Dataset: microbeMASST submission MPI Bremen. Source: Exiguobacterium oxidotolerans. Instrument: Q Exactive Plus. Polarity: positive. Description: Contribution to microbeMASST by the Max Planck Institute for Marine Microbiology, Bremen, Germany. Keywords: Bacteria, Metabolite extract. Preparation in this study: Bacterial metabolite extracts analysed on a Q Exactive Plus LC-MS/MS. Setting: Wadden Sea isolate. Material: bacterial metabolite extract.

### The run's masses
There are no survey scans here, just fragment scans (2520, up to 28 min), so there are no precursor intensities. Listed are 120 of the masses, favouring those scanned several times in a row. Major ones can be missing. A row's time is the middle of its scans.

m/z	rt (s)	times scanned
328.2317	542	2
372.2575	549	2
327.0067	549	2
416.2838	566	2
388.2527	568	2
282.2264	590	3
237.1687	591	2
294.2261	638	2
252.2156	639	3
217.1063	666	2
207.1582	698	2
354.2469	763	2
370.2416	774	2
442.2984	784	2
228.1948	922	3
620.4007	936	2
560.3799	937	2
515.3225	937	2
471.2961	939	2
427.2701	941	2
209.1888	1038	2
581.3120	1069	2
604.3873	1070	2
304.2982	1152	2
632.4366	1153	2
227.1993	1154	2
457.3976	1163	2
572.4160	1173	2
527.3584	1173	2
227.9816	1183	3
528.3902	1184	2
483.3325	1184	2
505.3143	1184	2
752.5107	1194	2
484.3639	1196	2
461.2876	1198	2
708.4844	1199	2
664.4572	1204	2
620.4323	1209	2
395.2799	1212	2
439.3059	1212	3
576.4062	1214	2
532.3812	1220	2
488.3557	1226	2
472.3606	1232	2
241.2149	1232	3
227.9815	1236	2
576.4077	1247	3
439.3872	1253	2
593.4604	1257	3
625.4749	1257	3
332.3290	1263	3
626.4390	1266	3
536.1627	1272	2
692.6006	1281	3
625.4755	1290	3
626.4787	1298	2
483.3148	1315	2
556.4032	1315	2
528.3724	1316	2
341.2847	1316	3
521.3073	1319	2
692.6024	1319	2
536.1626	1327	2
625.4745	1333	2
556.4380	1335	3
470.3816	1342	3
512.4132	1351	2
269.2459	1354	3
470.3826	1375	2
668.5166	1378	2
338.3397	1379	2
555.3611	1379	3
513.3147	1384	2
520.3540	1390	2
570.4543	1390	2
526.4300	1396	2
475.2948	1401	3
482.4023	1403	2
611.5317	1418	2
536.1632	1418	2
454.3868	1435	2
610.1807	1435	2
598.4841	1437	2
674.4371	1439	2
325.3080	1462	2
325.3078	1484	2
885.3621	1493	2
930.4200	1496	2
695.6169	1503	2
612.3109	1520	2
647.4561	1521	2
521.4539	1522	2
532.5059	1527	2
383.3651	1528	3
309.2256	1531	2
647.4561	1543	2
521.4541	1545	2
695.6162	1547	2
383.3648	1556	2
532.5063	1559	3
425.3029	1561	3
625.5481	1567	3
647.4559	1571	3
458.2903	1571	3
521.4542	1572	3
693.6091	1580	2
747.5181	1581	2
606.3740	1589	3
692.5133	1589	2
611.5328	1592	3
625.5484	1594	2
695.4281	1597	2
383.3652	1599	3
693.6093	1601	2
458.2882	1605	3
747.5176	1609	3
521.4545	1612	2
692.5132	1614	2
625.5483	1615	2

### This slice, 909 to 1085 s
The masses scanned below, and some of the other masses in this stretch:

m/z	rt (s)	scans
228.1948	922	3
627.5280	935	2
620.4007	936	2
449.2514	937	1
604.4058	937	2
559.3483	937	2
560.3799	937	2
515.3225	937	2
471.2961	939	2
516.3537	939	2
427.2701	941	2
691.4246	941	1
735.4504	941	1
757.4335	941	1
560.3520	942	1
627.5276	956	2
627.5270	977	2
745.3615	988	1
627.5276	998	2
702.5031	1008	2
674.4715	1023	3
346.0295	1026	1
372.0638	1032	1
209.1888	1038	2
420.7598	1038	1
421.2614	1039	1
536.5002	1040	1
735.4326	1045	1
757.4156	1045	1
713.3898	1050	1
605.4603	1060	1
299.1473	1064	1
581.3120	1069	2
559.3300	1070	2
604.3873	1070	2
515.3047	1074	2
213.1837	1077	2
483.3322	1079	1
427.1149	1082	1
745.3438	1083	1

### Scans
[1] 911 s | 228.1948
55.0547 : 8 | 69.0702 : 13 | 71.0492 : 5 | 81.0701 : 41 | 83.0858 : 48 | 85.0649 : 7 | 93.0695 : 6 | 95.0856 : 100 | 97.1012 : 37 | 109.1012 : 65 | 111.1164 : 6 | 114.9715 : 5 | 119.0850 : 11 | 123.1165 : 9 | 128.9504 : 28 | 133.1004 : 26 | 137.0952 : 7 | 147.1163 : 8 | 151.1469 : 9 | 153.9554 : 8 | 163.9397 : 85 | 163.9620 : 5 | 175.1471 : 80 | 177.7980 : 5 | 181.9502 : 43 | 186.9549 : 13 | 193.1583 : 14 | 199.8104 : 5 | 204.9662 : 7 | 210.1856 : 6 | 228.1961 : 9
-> Composition C13H26NO2+; not identified further.
Peaks: 55.0547 C4H7+; 69.0702 C5H9+; 71.0492 C4H7O+; 81.0701 C6H9+; 83.0858 C6H11+; 85.0649 C5H9O+; 93.0695 C7H9+; 95.0856 C7H11+; 97.1012 C7H13+; 109.1012 C8H13+; 111.1164 C8H15+; 119.0850 C9H11+; 123.1165 C9H15+; 133.1004 C10H13+; 147.1163 C11H15+; 151.1469 C11H19+; 175.1471 C13H19+; 193.1583 C13H21O+; 210.1856 C13H24NO+; 228.1961 C13H26NO2+ precursor

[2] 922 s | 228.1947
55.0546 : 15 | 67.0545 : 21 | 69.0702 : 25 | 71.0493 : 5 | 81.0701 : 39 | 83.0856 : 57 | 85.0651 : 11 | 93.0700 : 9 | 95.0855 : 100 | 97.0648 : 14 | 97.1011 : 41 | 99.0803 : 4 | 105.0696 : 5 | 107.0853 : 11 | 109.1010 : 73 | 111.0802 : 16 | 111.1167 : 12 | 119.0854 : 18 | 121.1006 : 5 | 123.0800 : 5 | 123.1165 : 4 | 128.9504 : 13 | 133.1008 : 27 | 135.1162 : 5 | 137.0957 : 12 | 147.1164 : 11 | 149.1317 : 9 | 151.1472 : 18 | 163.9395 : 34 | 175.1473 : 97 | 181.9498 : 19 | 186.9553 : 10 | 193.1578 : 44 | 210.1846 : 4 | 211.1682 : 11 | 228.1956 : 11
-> Composition C13H26NO2+; not identified further.
Peaks: 55.0546 C4H7+; 67.0545 C5H7+; 69.0702 C5H9+; 71.0493 C4H7O+; 81.0701 C6H9+; 83.0856 C6H11+; 85.0651 C5H9O+; 93.0700 C7H9+; 95.0855 C7H11+; 97.0648 C6H9O+; 97.1011 C7H13+; 105.0696 C8H9+; 107.0853 C8H11+; 109.1010 C8H13+; 111.0802 C7H11O+; 111.1167 C8H15+; 119.0854 C9H11+; 121.1006 C9H13+; 123.0800 C8H11O+; 123.1165 C9H15+; 133.1008 C10H13+; 135.1162 C10H15+; 147.1164 C11H15+; 149.1317 C11H17+; 151.1472 C11H19+; 175.1473 C13H19+; 193.1578 C13H21O+; 211.1682 C13H23O2+; 228.1956 C13H26NO2+ precursor

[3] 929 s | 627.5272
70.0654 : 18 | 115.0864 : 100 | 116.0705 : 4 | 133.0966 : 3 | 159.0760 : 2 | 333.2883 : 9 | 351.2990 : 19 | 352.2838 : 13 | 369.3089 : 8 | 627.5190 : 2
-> Likely formula C36H70N2O6 ([M+H]+, ion C36H71N2O6+).
Peaks: 70.0654 C4H8N+; 115.0864 C5H11N2O+; 333.2883 C21H37N2O+; 351.2990 C21H39N2O2+; 352.2838 C21H38NO3+

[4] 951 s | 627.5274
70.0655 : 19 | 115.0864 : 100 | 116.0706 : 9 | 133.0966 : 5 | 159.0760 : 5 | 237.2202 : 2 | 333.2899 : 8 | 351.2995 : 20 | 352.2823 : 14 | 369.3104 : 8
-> Likely formula C36H70N2O6 ([M+H]+, ion C36H71N2O6+).
Peaks: 70.0655 C4H8N+; 115.0864 C5H11N2O+; 116.0706 C5H10NO2+; 133.0966 C5H13N2O2+; 159.0760 C6H11N2O3+; 333.2899 C21H37N2O+; 351.2995 C21H39N2O2+; 369.3104 C21H41N2O3+

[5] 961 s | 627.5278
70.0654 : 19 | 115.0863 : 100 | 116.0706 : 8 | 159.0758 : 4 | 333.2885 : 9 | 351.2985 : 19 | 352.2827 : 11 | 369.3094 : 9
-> Likely formula C36H70N2O6 ([M+H]+, ion C36H71N2O6+).
Peaks: 70.0654 C4H8N+; 115.0863 C5H11N2O+; 116.0706 C5H10NO2+; 159.0758 C6H11N2O3+; 333.2885 C21H37N2O+; 352.2827 C21H38NO3+; 369.3094 C21H41N2O3+

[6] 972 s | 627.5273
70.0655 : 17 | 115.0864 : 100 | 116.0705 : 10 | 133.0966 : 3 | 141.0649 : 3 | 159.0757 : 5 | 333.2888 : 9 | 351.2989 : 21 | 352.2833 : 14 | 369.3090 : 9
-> Likely formula C36H70N2O6 ([M+H]+, ion C36H71N2O6+).
Peaks: 70.0655 C4H8N+; 115.0864 C5H11N2O+; 116.0705 C5H10NO2+; 159.0757 C6H11N2O3+; 333.2888 C21H37N2O+; 351.2989 C21H39N2O2+; 352.2833 C21H38NO3+

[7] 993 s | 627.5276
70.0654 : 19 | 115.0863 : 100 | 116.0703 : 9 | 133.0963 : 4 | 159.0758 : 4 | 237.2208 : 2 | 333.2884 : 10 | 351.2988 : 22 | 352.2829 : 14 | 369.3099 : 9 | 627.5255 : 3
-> Likely formula C36H70N2O6 ([M+H]+, ion C36H71N2O6+). Likely class: Carboxylic acids and derivatives.
Peaks: 70.0654 C4H8N+; 115.0863 C5H11N2O+; 116.0703 C5H10NO2+; 133.0963 C5H13N2O2+; 333.2884 C21H37N2O+; 351.2988 C21H39N2O2+; 352.2829 C21H38NO3+; 369.3099 C21H41N2O3+; 627.5255 C36H71N2O6+ precursor

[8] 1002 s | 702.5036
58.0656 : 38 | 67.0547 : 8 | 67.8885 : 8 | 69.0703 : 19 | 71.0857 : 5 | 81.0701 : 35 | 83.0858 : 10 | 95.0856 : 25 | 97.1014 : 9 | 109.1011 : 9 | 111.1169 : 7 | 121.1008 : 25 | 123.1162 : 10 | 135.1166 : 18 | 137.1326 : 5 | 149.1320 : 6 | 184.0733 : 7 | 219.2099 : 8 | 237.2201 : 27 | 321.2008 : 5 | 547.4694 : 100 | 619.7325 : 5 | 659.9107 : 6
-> Likely formula C38H72NO8P ([M+H]+, ion C38H73NO8P+).
Possible structures for C38H72NO8P [M+H]+ (probability): 48% CCCCCCC=CCCCCCCCC(=O)OCC(COP(=O)(O)OCCNC)OC(=O)CCCCCCCC=CCCCCCC; 52% none of these
Peaks: 58.0656 C3H8N+; 67.0547 C5H7+; 69.0703 C5H9+; 71.0857 C5H11+; 81.0701 C6H9+; 83.0858 C6H11+; 95.0856 C7H11+; 97.1014 C7H13+; 109.1011 C8H13+; 111.1169 C8H15+; 121.1008 C9H13+; 123.1162 C9H15+; 135.1166 C10H15+; 137.1326 C10H17+; 149.1320 C11H17+; 184.0733 C5H15NO4P+; 219.2099 C16H27+; 237.2201 C16H29O+; 547.4694 C35H63O4+

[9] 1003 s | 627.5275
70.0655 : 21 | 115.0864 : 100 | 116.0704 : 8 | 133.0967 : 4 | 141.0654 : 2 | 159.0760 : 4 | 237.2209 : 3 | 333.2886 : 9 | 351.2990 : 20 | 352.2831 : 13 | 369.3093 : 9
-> Likely formula C36H70N2O6 ([M+H]+, ion C36H71N2O6+).
Peaks: 70.0655 C4H8N+; 115.0864 C5H11N2O+; 116.0704 C5H10NO2+; 133.0967 C5H13N2O2+; 159.0760 C6H11N2O3+; 333.2886 C21H37N2O+; 351.2990 C21H39N2O2+; 352.2831 C21H38NO3+; 369.3093 C21H41N2O3+

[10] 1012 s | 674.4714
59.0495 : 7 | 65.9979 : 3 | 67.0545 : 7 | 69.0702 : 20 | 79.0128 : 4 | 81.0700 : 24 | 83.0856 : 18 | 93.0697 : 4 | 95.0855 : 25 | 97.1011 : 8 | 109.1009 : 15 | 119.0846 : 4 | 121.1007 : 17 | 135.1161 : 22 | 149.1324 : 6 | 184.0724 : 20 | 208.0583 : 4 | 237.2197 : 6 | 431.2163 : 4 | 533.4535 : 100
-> Composition C36H69NO8P+; not identified further.
Peaks: 59.0495 C3H7O+; 67.0545 C5H7+; 69.0702 C5H9+; 81.0700 C6H9+; 83.0856 C6H11+; 93.0697 C7H9+; 95.0855 C7H11+; 97.1011 C7H13+; 109.1009 C8H13+; 119.0846 C9H11+; 121.1007 C9H13+; 135.1161 C10H15+; 149.1324 C11H17+; 184.0724 C5H15NO4P+; 533.4535 C34H61O4+

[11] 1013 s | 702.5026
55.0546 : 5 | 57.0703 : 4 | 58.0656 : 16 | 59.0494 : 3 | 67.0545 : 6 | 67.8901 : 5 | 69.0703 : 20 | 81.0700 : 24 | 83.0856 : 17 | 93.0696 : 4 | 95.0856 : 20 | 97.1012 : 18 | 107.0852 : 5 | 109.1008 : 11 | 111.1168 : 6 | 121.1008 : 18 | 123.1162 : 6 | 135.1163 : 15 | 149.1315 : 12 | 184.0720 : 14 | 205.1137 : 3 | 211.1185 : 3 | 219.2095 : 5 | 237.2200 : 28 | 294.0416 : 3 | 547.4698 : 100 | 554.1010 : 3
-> Likely formula C38H72NO8P ([M+H]+, ion C38H73NO8P+).
Possible structures for C38H72NO8P [M+H]+ (probability): 48% CCCCCCC=CCCCCCCCC(=O)OCC(COP(=O)(O)OCCNC)OC(=O)CCCCCCCC=CCCCCCC; 52% none of these
Peaks: 55.0546 C4H7+; 58.0656 C3H8N+; 67.0545 C5H7+; 69.0703 C5H9+; 81.0700 C6H9+; 83.0856 C6H11+; 95.0856 C7H11+; 97.1012 C7H13+; 107.0852 C8H11+; 109.1008 C8H13+; 111.1168 C8H15+; 121.1008 C9H13+; 123.1162 C9H15+; 135.1163 C10H15+; 149.1315 C11H17+; 184.0720 C5H15NO4P+; 219.2095 C16H27+; 237.2200 C16H29O+; 547.4698 C35H63O4+

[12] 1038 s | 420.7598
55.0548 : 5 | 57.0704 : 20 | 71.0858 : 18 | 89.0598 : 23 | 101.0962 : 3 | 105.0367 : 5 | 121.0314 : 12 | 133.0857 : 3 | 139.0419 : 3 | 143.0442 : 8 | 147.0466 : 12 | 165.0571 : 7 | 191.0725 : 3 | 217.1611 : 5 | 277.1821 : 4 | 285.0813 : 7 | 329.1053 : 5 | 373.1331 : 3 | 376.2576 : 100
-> By mass alone: 89.0598 C4H9O2+, 71.0858 C5H11+. Formula: undetermined. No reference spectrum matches.

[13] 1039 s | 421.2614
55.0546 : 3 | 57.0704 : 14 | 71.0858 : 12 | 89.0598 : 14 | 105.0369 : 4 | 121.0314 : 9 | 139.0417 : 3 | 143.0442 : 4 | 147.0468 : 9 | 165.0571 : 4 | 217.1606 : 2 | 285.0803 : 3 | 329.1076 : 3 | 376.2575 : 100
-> By mass alone: 89.0598 C4H9O2+, 71.0858 C5H11+. Formula: undetermined. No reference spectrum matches.

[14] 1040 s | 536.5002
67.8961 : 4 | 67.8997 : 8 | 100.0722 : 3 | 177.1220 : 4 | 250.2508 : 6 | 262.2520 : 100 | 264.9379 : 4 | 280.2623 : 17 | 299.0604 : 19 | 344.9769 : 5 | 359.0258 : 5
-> Ion formula probably C34H66NO3+. This spectrum alone may not be enough to confirm it.
Peaks: 262.2520 C18H32N+; 280.2623 C18H34NO+

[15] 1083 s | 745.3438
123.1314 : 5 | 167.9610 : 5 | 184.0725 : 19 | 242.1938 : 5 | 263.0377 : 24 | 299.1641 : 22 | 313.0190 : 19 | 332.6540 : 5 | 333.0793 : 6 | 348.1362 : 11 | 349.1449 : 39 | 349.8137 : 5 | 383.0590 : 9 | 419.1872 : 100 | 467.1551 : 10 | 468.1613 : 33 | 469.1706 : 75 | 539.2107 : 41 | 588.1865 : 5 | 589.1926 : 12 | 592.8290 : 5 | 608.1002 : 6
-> Formula candidates: C36H57O14S+, score 0.10. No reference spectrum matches.

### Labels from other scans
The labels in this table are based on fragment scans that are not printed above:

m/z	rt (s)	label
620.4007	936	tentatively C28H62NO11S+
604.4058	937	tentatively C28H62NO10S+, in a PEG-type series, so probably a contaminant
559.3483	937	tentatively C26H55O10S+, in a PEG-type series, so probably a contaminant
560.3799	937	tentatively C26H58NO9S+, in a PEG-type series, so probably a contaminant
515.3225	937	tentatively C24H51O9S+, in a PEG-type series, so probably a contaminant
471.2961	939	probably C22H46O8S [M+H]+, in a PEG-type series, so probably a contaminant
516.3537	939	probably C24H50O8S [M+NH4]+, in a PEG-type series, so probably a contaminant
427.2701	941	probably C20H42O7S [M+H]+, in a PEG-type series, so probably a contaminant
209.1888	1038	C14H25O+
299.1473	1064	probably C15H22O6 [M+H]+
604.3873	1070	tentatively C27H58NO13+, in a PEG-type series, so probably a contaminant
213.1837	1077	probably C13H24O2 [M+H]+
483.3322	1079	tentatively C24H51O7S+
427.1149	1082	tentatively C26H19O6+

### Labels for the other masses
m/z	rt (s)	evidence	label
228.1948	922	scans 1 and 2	C13H26NO2+
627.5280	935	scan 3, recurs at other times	probably C36H70N2O6 [M+H]+ (perhaps background, or a peak's tail)
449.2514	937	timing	probably [M+Na]+ of the molecule that gives 427.2701 (C20H42O7S), in a PEG-type series, so probably a contaminant
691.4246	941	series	likely a PEG-type polymer or detergent, one of a series with steps of C2H4O
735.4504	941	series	likely a PEG-type polymer or detergent, one of a series with steps of C2H4O
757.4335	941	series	likely a PEG-type polymer or detergent, one of a series with steps of C2H4O
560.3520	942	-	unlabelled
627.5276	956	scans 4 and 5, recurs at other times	probably C36H70N2O6 [M+H]+ (perhaps background, or a peak's tail)
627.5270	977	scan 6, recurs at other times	probably C36H70N2O6 [M+H]+ (perhaps background, or a peak's tail)
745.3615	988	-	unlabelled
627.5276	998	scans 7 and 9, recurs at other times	probably C36H70N2O6 [M+H]+ (perhaps background, or a peak's tail)
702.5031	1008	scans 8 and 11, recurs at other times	probably C38H72NO8P [M+H]+ (perhaps background, or a peak's tail)
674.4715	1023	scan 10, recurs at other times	C36H69NO8P+ (perhaps background, or a peak's tail)
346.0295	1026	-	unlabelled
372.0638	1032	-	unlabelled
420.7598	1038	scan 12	unlabelled
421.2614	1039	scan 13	unlabelled
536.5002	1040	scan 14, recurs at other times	tentatively C34H66NO3+ (perhaps background, or a peak's tail)
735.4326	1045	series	likely a PEG-type polymer or detergent, one of a series with steps of C2H4O
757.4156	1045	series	likely a PEG-type polymer or detergent, one of a series with steps of C2H4O
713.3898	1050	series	likely a PEG-type polymer or detergent, one of a series with steps of C2H4O
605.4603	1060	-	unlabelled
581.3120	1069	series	likely a PEG-type polymer or detergent, one of a series with steps of C2H4O
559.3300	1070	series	likely a PEG-type polymer or detergent, one of a series with steps of C2H4O
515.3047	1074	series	likely a PEG-type polymer or detergent, one of a series with steps of C2H4O
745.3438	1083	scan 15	unlabelled

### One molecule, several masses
- At 941 s, 2 masses probably come from one molecule, C20H42O7S, in a PEG-type series, so probably a contaminant: 427.2701 [M+H]+ and 449.2514 [M+Na]+.